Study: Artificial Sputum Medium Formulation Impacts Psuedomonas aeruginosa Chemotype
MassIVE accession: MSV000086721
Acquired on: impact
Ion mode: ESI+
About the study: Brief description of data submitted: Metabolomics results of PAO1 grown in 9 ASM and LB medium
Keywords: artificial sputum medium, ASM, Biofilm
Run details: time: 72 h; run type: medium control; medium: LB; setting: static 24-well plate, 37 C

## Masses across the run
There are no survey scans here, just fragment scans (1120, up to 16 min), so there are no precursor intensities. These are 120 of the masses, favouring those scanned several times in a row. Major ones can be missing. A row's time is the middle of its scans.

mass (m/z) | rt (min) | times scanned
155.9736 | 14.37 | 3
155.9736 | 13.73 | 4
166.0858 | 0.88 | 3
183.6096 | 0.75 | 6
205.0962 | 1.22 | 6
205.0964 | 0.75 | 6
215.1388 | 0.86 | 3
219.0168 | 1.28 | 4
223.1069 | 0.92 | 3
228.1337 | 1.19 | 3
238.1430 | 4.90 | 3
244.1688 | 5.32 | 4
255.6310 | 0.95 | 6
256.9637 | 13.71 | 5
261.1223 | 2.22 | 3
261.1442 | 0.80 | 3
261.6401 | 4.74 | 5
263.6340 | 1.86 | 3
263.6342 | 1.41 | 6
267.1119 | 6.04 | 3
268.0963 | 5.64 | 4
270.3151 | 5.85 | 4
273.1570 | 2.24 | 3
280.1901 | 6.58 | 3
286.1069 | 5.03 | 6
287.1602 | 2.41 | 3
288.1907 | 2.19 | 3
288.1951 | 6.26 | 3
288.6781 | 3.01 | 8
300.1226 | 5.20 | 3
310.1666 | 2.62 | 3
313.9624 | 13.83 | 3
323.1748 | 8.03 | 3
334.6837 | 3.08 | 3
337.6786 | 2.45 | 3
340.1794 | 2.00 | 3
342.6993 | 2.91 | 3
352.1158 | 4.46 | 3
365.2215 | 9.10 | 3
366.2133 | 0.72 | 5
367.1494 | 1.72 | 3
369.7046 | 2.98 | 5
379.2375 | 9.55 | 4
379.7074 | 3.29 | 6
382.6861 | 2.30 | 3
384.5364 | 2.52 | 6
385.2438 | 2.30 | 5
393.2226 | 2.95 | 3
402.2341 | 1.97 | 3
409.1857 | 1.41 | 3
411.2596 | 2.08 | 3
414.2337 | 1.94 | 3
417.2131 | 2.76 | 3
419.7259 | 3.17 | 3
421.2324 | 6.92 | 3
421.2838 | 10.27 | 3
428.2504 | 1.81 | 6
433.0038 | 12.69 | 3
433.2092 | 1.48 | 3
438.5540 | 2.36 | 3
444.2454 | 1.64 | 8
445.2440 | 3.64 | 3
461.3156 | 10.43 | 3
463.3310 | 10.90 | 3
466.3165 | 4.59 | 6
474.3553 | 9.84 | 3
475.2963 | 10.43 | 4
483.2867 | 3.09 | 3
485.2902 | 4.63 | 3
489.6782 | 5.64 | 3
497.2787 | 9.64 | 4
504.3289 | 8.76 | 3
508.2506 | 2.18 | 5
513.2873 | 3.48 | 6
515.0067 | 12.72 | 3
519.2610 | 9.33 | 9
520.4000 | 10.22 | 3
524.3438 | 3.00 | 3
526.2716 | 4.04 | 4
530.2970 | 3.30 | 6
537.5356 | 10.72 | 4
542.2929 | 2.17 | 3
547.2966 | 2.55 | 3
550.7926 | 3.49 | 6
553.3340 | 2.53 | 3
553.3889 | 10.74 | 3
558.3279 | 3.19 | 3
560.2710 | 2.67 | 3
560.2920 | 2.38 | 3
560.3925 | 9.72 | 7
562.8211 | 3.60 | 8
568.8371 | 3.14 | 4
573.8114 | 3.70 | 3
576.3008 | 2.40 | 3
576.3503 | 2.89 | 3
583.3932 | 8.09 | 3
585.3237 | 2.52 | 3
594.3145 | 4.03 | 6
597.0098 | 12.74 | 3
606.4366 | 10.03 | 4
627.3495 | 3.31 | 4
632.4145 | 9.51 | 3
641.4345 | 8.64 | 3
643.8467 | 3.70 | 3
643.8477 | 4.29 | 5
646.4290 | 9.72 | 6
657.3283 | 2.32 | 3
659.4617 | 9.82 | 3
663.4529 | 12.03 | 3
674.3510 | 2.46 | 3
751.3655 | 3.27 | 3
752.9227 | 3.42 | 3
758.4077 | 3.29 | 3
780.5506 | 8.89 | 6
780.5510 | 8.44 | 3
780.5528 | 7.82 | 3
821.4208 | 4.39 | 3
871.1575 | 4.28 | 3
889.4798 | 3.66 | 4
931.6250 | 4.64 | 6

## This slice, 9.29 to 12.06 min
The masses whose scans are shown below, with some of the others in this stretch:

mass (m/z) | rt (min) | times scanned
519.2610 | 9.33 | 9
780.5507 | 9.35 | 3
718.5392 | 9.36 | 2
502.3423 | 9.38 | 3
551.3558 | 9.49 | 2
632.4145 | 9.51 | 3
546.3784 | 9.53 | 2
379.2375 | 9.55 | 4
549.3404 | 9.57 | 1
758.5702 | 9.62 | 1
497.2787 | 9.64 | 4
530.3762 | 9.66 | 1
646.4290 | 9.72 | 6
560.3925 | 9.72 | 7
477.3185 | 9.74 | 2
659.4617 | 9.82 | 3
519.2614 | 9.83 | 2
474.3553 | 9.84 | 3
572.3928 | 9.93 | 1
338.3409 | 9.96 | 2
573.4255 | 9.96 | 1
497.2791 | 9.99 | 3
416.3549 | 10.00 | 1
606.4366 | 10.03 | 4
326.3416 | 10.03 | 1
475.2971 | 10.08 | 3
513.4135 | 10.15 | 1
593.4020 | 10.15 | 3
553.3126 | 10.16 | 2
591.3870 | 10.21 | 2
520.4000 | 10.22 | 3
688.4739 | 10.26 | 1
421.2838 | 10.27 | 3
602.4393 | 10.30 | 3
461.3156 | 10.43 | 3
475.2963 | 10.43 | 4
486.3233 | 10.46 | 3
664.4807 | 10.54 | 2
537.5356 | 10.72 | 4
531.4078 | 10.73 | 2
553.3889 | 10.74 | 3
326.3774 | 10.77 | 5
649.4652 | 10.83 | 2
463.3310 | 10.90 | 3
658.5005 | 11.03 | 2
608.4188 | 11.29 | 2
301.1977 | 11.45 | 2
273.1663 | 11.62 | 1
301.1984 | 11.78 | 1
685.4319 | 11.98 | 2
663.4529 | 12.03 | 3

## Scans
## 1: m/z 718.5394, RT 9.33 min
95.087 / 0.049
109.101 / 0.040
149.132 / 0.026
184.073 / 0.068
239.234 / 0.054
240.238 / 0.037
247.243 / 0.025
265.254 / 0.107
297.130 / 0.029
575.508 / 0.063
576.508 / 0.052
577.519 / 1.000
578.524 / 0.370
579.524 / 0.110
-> Composition C39H77NO8P+; not identified further. Confidence 1.00. Class: Glycerophospholipids.
Annotated peaks:
- m/z 109.101 C8H13+
- m/z 184.073 C5H15NO4P+
- m/z 265.254 C18H33O+
- m/z 576.508 C33H71NO4P+
- m/z 577.519 C37H69O4+

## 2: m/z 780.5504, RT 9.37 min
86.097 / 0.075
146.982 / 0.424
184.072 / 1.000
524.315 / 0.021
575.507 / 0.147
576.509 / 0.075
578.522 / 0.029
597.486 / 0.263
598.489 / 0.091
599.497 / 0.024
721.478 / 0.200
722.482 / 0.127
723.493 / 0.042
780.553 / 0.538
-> Best ion formula, uncertain: C42H80NNaO8P+. Confidence 0.62. Class: Glycerophospholipids.
Annotated peaks:
- m/z 86.097 C5H12N+
- m/z 146.982 C2H5NaO4P+
- m/z 721.478 C39H71NaO8P+ (C3H9N lost)
- m/z 722.482 C39H72NaO8P+•
- m/z 723.493 C39H73NaO8P+ (C3H7N lost)
- m/z 780.553 precursor

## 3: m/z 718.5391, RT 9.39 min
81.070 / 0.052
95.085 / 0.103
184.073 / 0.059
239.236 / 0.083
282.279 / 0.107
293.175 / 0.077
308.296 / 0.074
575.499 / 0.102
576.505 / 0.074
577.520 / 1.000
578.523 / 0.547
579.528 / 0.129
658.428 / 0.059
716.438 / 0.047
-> Composition C39H77NO8P+; not identified further. Confidence 1.00. Class: Glycerophospholipids.
Annotated peaks:
- m/z 81.070 C6H9+
- m/z 95.085 C7H11+
- m/z 184.073 C5H15NO4P+
- m/z 239.236 C16H31O+
- m/z 282.279 C18H36NO+
- m/z 293.175 C17H25O4+
- m/z 308.296 C20H38NO+
- m/z 575.499 C37H67O4+
- m/z 577.520 C37H69O4+
- m/z 578.523 C33H73NO4P+

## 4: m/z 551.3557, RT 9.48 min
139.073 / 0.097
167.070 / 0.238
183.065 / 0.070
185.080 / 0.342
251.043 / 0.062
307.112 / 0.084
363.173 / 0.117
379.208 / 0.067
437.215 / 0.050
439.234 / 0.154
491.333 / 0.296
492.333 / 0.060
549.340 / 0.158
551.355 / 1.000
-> Ion C29H52NaO8+, likely [M+Na]+ of C29H52O8; structure open. Confidence 0.82.
Annotated peaks:
- m/z 139.073 C6H12NaO2+
- m/z 167.070 C9H11O3+
- m/z 183.065 C9H11O4+
- m/z 185.080 C9H13O4+
- m/z 379.208 C19H32NaO6+
- m/z 437.215 C21H34NaO8+
- m/z 491.333 C27H48NaO6+ (C2H4O2 lost)
- m/z 551.355 precursor

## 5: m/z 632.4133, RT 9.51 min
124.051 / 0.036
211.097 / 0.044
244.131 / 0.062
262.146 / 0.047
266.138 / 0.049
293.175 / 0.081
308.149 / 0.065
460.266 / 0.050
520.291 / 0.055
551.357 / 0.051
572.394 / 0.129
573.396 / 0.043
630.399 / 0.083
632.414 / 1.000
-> Neutral losses: C2H4O2 to 572.394. Formula: undetermined. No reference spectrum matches.

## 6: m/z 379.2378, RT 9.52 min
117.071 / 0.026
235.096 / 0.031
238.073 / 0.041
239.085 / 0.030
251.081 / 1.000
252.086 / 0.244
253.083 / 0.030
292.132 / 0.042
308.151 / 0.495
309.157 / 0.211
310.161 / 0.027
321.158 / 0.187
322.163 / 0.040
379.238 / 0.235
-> Ion C24H31N2O2+, likely [M+H]+ of C24H30N2O2; structure open. Confidence 0.97. Class: Anthracenes.
Annotated peaks:
- m/z 251.081 C15H11N2O2+
- m/z 292.132 C19H18NO2+ (C5H13N lost)
- m/z 308.151 C19H20N2O2+•
- m/z 321.158 C20H21N2O2+ (C4H10 lost)
- m/z 379.238 precursor
Structure candidates for C24H30N2O2 [M+H]+, most likely first:
- 1,4-bis(pentylamino)anthracene-9,10-dione, CCCCCNc1ccc(NCCCCC)c2c1C(=O)c1ccccc1C2=O (0.51)
- 1,4-bis(3-methylbutylamino)anthracene-9,10-dione, CC(C)CCNc1ccc(NCCC(C)C)c2c1C(=O)c1ccccc1C2=O (0.10)
- other (0.39)

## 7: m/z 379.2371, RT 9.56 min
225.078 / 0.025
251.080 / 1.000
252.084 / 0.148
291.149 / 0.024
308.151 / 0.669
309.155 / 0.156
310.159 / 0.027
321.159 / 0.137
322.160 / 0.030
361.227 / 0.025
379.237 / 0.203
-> Best ion formula, uncertain: C22H36O3P+. Possibly formed in the source. Some main peaks are unassigned, so the spectrum may be mixed.

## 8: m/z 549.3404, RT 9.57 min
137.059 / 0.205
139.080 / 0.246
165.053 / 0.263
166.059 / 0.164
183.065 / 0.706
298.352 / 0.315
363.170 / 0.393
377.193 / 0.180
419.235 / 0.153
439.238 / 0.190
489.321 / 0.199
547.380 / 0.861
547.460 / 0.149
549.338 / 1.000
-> Neutral losses: C2H4O2 to 489.321. Formula: undetermined. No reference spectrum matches.

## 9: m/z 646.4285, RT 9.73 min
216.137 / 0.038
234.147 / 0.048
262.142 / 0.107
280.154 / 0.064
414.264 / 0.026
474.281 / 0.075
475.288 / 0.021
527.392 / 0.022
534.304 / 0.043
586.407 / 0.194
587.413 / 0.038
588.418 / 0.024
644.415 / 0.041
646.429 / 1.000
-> Best ion formula, uncertain: C35H61NNaO8+. Confidence 0.69.
Annotated peaks:
- m/z 216.137 C14H18NO+
- m/z 234.147 C12H21NNaO2+
- m/z 280.154 C15H22NO4+
- m/z 474.281 C25H41NNaO6+
- m/z 475.288 C25H42NNaO6+•
- m/z 534.304 C27H45NNaO8+
- m/z 586.407 C33H57NNaO6+ (C2H4O2 lost)
- m/z 588.418 C33H59NNaO6+ (C2H2O2 lost)
- m/z 646.429 precursor

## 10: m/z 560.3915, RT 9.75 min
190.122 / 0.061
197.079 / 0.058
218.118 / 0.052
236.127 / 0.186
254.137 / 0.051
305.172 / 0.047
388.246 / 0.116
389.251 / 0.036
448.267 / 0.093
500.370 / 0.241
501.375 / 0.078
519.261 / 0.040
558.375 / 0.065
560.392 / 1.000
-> Ion C31H55NNaO6+, likely [M+Na]+ of C31H55NO6; structure open. Confidence 0.83.
Annotated peaks:
- m/z 190.122 C12H16NO+
- m/z 218.118 C13H16NO2+
- m/z 236.127 C13H18NO3+
- m/z 388.246 C21H35NNaO4+
- m/z 448.267 C23H39NNaO6+
- m/z 500.370 C29H51NNaO4+ (C2H4O2 lost)
- m/z 560.392 precursor

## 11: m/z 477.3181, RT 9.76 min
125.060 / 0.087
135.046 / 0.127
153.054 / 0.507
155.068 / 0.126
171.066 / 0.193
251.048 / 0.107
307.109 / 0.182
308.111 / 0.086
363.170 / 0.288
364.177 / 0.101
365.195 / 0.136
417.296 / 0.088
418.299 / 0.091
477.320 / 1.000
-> Ion C26H46NaO6+, likely [M+Na]+ of C26H46O6; structure open. This scan alone may not settle the call. Confidence 0.82.
Annotated peaks:
- m/z 125.060 C7H9O2+
- m/z 153.054 C8H9O3+
- m/z 155.068 C6H12NaO3+
- m/z 171.066 C8H11O4+
- m/z 365.195 C18H30NaO6+
- m/z 417.296 C24H42NaO4+ (C2H4O2 lost)
- m/z 477.320 precursor

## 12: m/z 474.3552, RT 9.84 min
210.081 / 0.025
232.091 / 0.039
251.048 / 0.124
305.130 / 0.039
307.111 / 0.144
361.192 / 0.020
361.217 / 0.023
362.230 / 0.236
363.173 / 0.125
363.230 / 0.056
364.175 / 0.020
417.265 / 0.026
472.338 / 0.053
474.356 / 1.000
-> Best ion formula, uncertain: C29H48NO4+. This scan alone may not settle the call.

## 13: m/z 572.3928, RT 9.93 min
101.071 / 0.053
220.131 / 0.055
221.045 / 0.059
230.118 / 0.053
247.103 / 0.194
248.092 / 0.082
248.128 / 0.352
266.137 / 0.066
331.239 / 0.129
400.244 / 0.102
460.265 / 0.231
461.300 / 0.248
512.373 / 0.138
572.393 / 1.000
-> Neutral losses: C2H4O2 to 512.373. Low-mass fragments fit 101.071 C4H9N2O+. Formula: undetermined. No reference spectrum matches.

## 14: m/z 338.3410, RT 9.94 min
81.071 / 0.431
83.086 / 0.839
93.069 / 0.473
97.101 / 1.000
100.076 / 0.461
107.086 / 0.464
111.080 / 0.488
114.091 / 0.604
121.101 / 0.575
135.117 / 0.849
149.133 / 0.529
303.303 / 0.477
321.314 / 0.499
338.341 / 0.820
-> Composition C22H44NO+; not identified further. Confidence 1.00. Class: Fatty Acyls.
Annotated peaks:
- m/z 81.071 C6H9+
- m/z 83.086 C6H11+
- m/z 93.069 C7H9+
- m/z 97.101 C7H13+
- m/z 100.076 C5H10NO+
- m/z 111.080 C7H11O+
- m/z 114.091 C6H12NO+
- m/z 121.101 C9H13+
- m/z 135.117 C10H15+
- m/z 149.133 C11H17+
- m/z 303.303 C22H39+ (H2O + NH3 lost)
- m/z 321.314 C22H41O+ (NH3 lost)
- m/z 338.341 precursor

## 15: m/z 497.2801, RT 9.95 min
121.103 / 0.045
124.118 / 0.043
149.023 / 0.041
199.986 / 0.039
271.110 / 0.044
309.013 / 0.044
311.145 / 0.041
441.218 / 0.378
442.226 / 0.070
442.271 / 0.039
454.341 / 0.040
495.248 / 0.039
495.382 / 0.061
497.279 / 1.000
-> Best ion formula, uncertain: C24H41N4O5S+. This scan alone may not settle the call. Confidence 0.67.
Annotated peaks:
- m/z 149.023 C8H5O3+
- m/z 441.218 C20H33N4O5S+ (C4H8 lost)
- m/z 442.226 C20H34N4O5S+•
- m/z 442.271 C22H40N3O4S+ (C2HNO lost)
- m/z 497.279 precursor
Structure candidates for C24H40N4O5S [M+H]+, most likely first:
- Cc1c(C)c(S(=O)(=O)NC(N)=NCCCC(N)C(=O)OC(C)(C)C)c(C)c2c1OC(C)(C)CC2 (0.35)
- Cc1c(C)c(S(=O)(=O)NC(N)=NCCCCNC(=O)OC(C)(C)C)c(C)c2c1OC(C)(C)CC2 (0.04)
- other (0.61)

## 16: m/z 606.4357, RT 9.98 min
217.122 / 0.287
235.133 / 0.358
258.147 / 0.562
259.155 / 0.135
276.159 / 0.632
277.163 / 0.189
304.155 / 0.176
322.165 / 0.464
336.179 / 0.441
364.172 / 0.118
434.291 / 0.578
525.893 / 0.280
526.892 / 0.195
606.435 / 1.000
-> Ranked ion formulas (unconfirmed): C35H60NO7+, score 0.42. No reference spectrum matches.

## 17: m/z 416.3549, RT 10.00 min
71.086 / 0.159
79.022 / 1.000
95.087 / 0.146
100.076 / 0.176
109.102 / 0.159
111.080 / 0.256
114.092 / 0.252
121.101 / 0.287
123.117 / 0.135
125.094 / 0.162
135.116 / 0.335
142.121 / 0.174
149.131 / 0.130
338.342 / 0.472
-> Low-mass fragments fit 135.116 C10H15+, 123.117 C9H15+, 121.101 C9H13+, 114.092 C6H12NO+, 100.076 C5H10NO+, 71.086 C5H11+. Formula: undetermined. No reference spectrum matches.

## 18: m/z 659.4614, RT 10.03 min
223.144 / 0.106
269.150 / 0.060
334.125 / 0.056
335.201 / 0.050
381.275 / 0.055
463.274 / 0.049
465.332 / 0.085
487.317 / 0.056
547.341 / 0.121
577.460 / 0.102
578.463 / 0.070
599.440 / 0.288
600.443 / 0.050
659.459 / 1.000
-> Ion C36H64N2NaO7+, likely [M+Na]+ of C36H64N2O7; structure open. Confidence 0.86. Class: Carboxylic acids and derivatives.
Annotated peaks:
- m/z 223.144 C12H19N2O2+
- m/z 334.125 C15H21NNaO6+
- m/z 335.201 C23H27O2+
- m/z 463.274 C23H40N2NaO6+
- m/z 487.317 C26H44N2NaO5+

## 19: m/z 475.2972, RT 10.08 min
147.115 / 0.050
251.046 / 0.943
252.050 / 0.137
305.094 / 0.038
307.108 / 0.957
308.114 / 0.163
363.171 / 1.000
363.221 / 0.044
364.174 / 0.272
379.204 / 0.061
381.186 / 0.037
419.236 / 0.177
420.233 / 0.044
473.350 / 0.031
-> Ion C28H44O4P+, likely [M+H]+ of C28H43O4P; structure open. Confidence 0.89. Class: Organic phosphoric acids and derivatives.
Annotated peaks:
- m/z 251.046 C12H12O4P+
- m/z 307.108 C16H20O4P+
- m/z 363.171 C20H28O4P+
- m/z 379.204 C21H32O4P+ (C7H12 lost)
- m/z 419.236 C24H36O4P+ (C4H8 lost)

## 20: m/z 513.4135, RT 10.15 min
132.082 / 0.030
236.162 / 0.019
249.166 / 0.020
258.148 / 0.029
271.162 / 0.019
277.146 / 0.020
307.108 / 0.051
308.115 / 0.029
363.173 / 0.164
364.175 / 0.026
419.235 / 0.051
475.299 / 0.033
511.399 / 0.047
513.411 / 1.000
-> Formula: undetermined. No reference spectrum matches.

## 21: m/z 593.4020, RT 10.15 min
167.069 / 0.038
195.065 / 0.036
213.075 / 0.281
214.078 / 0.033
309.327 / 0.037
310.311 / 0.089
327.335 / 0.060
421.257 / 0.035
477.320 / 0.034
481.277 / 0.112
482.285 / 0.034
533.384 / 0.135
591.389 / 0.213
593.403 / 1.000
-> [M+Na]+ of C32H58O8; best candidate, uncertain: tris(2-ethylhexyl) 2-acetyloxypropane-1,2,3-tricarboxylate, CCCCC(CC)COC(=O)CC(CC(=O)OCC(CC)CCCC)(OC(C)=O)C(=O)OCC(CC)CCCC. Confidence 0.55. Class: Carboxylic acids and derivatives.
Annotated peaks:
- m/z 167.069 C9H11O3+
- m/z 195.065 C10H11O4+
- m/z 213.075 C10H13O5+
- m/z 421.257 C22H38NaO6+
- m/z 477.320 C26H46NaO6+
- m/z 481.277 C24H42NaO8+
- m/z 533.384 C32H53O6+
- m/z 593.403 precursor
Structure candidates for C32H58O8 [M+Na]+, most likely first:
- tris(2-ethylhexyl) 2-acetyloxypropane-1,2,3-tricarboxylate, CCCCC(CC)COC(=O)CC(CC(=O)OCC(CC)CCCC)(OC(C)=O)C(=O)OCC(CC)CCCC (0.55)
- CC(=O)OC(CC(=O)OCCCCCC(C)C)(CC(=O)OCCCCCC(C)C)C(=O)OCCCCCC(C)C (0.06)
- other (0.39)

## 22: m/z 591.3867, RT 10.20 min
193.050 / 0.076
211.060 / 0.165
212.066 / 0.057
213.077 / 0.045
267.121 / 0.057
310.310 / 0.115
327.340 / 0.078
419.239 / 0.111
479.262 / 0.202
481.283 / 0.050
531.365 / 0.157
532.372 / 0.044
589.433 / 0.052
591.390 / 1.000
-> Neutral losses: C2H4O2 to 531.365. Formula: undetermined. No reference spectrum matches.

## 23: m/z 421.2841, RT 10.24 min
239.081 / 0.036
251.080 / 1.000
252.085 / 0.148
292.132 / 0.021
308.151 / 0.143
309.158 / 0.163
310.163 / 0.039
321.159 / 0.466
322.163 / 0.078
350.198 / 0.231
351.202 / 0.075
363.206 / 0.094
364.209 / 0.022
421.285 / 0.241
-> Ion C27H37N2O2+, likely [M+H]+ of C27H36N2O2; structure open. Confidence 0.99. Class: Anthracenes.
Annotated peaks:
- m/z 251.080 C15H11N2O2+
- m/z 308.151 C19H20N2O2+•
- m/z 309.158 C19H21N2O2+
- m/z 321.159 C20H21N2O2+
- m/z 350.198 C22H26N2O2+•
- m/z 363.206 C23H27N2O2+ (C4H10 lost)
- m/z 421.285 precursor
Structure candidates for C27H36N2O2 [M+H]+, most likely first:
- 1-(2-ethylhexylamino)-4-(pentylamino)anthracene-9,10-dione, CCCCCNc1ccc(NCC(CC)CCCC)c2c1C(=O)c1ccccc1C2=O (0.10)
- CCCCCCCCNc1ccc(NCCCCC)c2c1C(=O)c1ccccc1C2=O (in silico) (0.09)
- CCCCC(CC)CNc1ccc(NCCC(C)C)c2c1C(=O)c1ccccc1C2=O (0.09)
- other (0.72)

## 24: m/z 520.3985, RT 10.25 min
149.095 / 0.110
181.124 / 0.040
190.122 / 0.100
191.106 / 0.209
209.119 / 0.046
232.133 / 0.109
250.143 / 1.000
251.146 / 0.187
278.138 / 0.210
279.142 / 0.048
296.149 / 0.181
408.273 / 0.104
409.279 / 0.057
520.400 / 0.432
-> Best ion formula, uncertain: C28H58NO5S+. This scan alone may not settle the call.

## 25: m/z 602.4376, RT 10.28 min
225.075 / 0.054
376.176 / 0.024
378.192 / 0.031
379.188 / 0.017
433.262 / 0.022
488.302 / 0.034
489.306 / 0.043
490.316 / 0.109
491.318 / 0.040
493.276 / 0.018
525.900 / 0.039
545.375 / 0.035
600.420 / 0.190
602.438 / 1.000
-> Best ion formula, uncertain: C34H61NNaO6+. This scan alone may not settle the call.

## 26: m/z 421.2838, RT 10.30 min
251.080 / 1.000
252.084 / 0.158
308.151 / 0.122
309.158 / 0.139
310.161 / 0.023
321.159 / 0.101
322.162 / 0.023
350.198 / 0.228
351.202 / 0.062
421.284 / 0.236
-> Ion C27H37N2O2+, likely [M+H]+ of C27H36N2O2; structure open. Confidence 1.00. Class: Anthracenes.
Annotated peaks:
- m/z 251.080 C15H11N2O2+
- m/z 308.151 C19H20N2O2+•
- m/z 309.158 C19H21N2O2+
- m/z 321.159 C20H21N2O2+
- m/z 350.198 C22H26N2O2+•
- m/z 421.284 precursor
Structure candidates for C27H36N2O2 [M+H]+, most likely first:
- 1-(2-ethylhexylamino)-4-(pentylamino)anthracene-9,10-dione, CCCCCNc1ccc(NCC(CC)CCCC)c2c1C(=O)c1ccccc1C2=O (0.10)
- CCCCCCCCNc1ccc(NCCCCC)c2c1C(=O)c1ccccc1C2=O (in silico) (0.09)
- CCCCC(CC)CNc1ccc(NCCC(C)C)c2c1C(=O)c1ccccc1C2=O (0.09)
- other (0.72)

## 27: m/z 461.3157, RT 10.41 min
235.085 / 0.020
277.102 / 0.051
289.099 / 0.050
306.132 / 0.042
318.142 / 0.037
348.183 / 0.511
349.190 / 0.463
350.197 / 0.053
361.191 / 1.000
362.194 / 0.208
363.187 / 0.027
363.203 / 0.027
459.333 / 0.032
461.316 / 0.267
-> Ion C30H41N2O2+, likely [M+H]+ of C30H40N2O2; structure open. Confidence 0.82.
Annotated peaks:
- m/z 348.183 C22H24N2O2+•
- m/z 349.190 C22H25N2O2+
- m/z 361.191 C23H25N2O2+
- m/z 461.316 precursor

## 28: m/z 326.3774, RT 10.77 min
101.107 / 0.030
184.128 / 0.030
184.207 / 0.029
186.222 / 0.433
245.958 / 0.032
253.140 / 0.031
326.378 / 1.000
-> Composition C22H48N+; not identified further. Confidence 1.00. Class: Organonitrogen compounds.
Annotated peaks:
- m/z 184.207 C12H26N+
- m/z 186.222 C12H28N+
- m/z 326.378 precursor

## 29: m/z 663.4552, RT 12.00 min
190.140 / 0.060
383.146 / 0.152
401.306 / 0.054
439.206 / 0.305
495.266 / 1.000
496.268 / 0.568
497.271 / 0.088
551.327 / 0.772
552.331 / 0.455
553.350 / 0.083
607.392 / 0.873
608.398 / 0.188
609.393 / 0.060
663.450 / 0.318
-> C42H63O4P, seen as [M+H]+. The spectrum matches Tris(2,4-di-tert-butylphenyl)phosphate, CC(C)(C)c1ccc(OP(=O)(Oc2ccc(C(C)(C)C)cc2C(C)(C)C)Oc2ccc(C(C)(C)C)cc2C(C)(C)C)c(C(C)(C)C)c1 (MSI level 2). (Organic phosphoric acids and derivatives).
Annotated peaks:
- m/z 495.266 C30H40O4P+
- m/z 551.327 C34H48O4P+
- m/z 607.392 C38H56O4P+ (C4H8 lost)
- m/z 663.450 precursor

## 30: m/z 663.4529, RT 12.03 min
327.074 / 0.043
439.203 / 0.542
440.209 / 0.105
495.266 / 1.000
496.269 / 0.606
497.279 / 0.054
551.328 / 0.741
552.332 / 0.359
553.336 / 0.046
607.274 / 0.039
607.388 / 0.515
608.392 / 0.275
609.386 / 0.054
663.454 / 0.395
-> C42H63O4P, seen as [M+H]+. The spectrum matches Tris(2,4-di-tert-butylphenyl)phosphate, CC(C)(C)c1ccc(OP(=O)(Oc2ccc(C(C)(C)C)cc2C(C)(C)C)Oc2ccc(C(C)(C)C)cc2C(C)(C)C)c(C(C)(C)C)c1 (MSI level 2). Isomers are not excluded. (Organic acids and derivatives / Organic phosphoric acids and derivatives).
Annotated peaks:
- m/z 439.203 C26H32O4P+
- m/z 495.266 C30H40O4P+
- m/z 497.279 C30H42O4P+
- m/z 551.328 C34H48O4P+
- m/z 607.388 C38H56O4P+ (C4H8 lost)
- m/z 663.454 precursor

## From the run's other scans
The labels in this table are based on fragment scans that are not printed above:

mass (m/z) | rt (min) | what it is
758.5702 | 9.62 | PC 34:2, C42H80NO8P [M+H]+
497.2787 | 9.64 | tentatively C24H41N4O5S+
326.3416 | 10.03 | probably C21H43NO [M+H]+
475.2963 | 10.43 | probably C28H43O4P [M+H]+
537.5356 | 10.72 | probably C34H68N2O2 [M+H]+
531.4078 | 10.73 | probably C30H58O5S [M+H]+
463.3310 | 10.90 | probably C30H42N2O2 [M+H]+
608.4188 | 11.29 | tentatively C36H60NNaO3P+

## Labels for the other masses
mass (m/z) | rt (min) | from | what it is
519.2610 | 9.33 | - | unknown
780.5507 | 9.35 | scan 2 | tentatively C42H80NNaO8P+
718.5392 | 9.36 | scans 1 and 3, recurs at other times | C39H77NO8P+ (perhaps background, or a peak's tail)
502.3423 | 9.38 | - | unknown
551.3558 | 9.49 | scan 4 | probably C29H52O8 [M+Na]+
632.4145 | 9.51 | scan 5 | unknown
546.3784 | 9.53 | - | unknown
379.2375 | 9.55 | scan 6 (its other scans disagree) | probably C24H30N2O2 [M+H]+
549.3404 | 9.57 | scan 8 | unknown
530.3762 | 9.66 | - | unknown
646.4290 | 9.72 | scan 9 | tentatively C35H61NNaO8+
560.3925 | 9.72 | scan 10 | probably C31H55NO6 [M+Na]+
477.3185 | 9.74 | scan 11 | probably C26H46O6 [M+Na]+
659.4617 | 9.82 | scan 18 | probably C36H64N2O7 [M+Na]+
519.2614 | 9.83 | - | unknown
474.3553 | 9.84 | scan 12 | tentatively C29H48NO4+
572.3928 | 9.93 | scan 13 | unknown
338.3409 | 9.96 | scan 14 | C22H44NO+
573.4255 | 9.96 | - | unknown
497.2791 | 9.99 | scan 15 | tentatively C24H41N4O5S+
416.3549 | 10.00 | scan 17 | unknown
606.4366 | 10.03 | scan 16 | unknown
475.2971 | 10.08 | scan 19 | probably C28H43O4P [M+H]+
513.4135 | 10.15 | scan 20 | unknown
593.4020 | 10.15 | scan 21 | tentatively tris(2-ethylhexyl) 2-acetyloxypropane-1,2,3-tricarboxylate, C32H58O8 [M+Na]+, usually a lab contaminant
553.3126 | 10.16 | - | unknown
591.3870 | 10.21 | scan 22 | unknown
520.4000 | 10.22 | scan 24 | tentatively C28H58NO5S+
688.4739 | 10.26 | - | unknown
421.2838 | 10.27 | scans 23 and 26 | probably C27H36N2O2 [M+H]+
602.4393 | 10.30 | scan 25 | tentatively C34H61NNaO6+
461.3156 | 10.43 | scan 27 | probably C30H40N2O2 [M+H]+
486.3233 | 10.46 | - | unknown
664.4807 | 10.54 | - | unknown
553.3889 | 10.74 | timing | probably [M+Na]+ of the molecule that gives 531.4078 (C30H58O5S)
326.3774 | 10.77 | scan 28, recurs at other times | C22H48N+ (perhaps background, or a peak's tail)
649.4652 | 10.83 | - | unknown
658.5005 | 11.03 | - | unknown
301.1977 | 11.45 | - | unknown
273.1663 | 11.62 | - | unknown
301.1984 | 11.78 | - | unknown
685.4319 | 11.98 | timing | probably [M+Na]+ of the molecule that gives 663.4529 (putatively Tris(2,4-di-tert-butylphenyl)phosphate), usually a lab contaminant
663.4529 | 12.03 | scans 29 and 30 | putatively Tris(2,4-di-tert-butylphenyl)phosphate, C42H63O4P [M+H]+, usually a lab contaminant

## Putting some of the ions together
- At 10.73 min, 2 masses probably come from one molecule, C30H58O5S: 531.4078 [M+H]+ and 553.3889 [M+Na]+.
- At 12.03 min, 2 masses probably come from one molecule, putatively Tris(2,4-di-tert-butylphenyl)phosphate (C42H63O4P), usually a lab contaminant: 663.4529 [M+H]+ and 685.4319 [M+Na]+.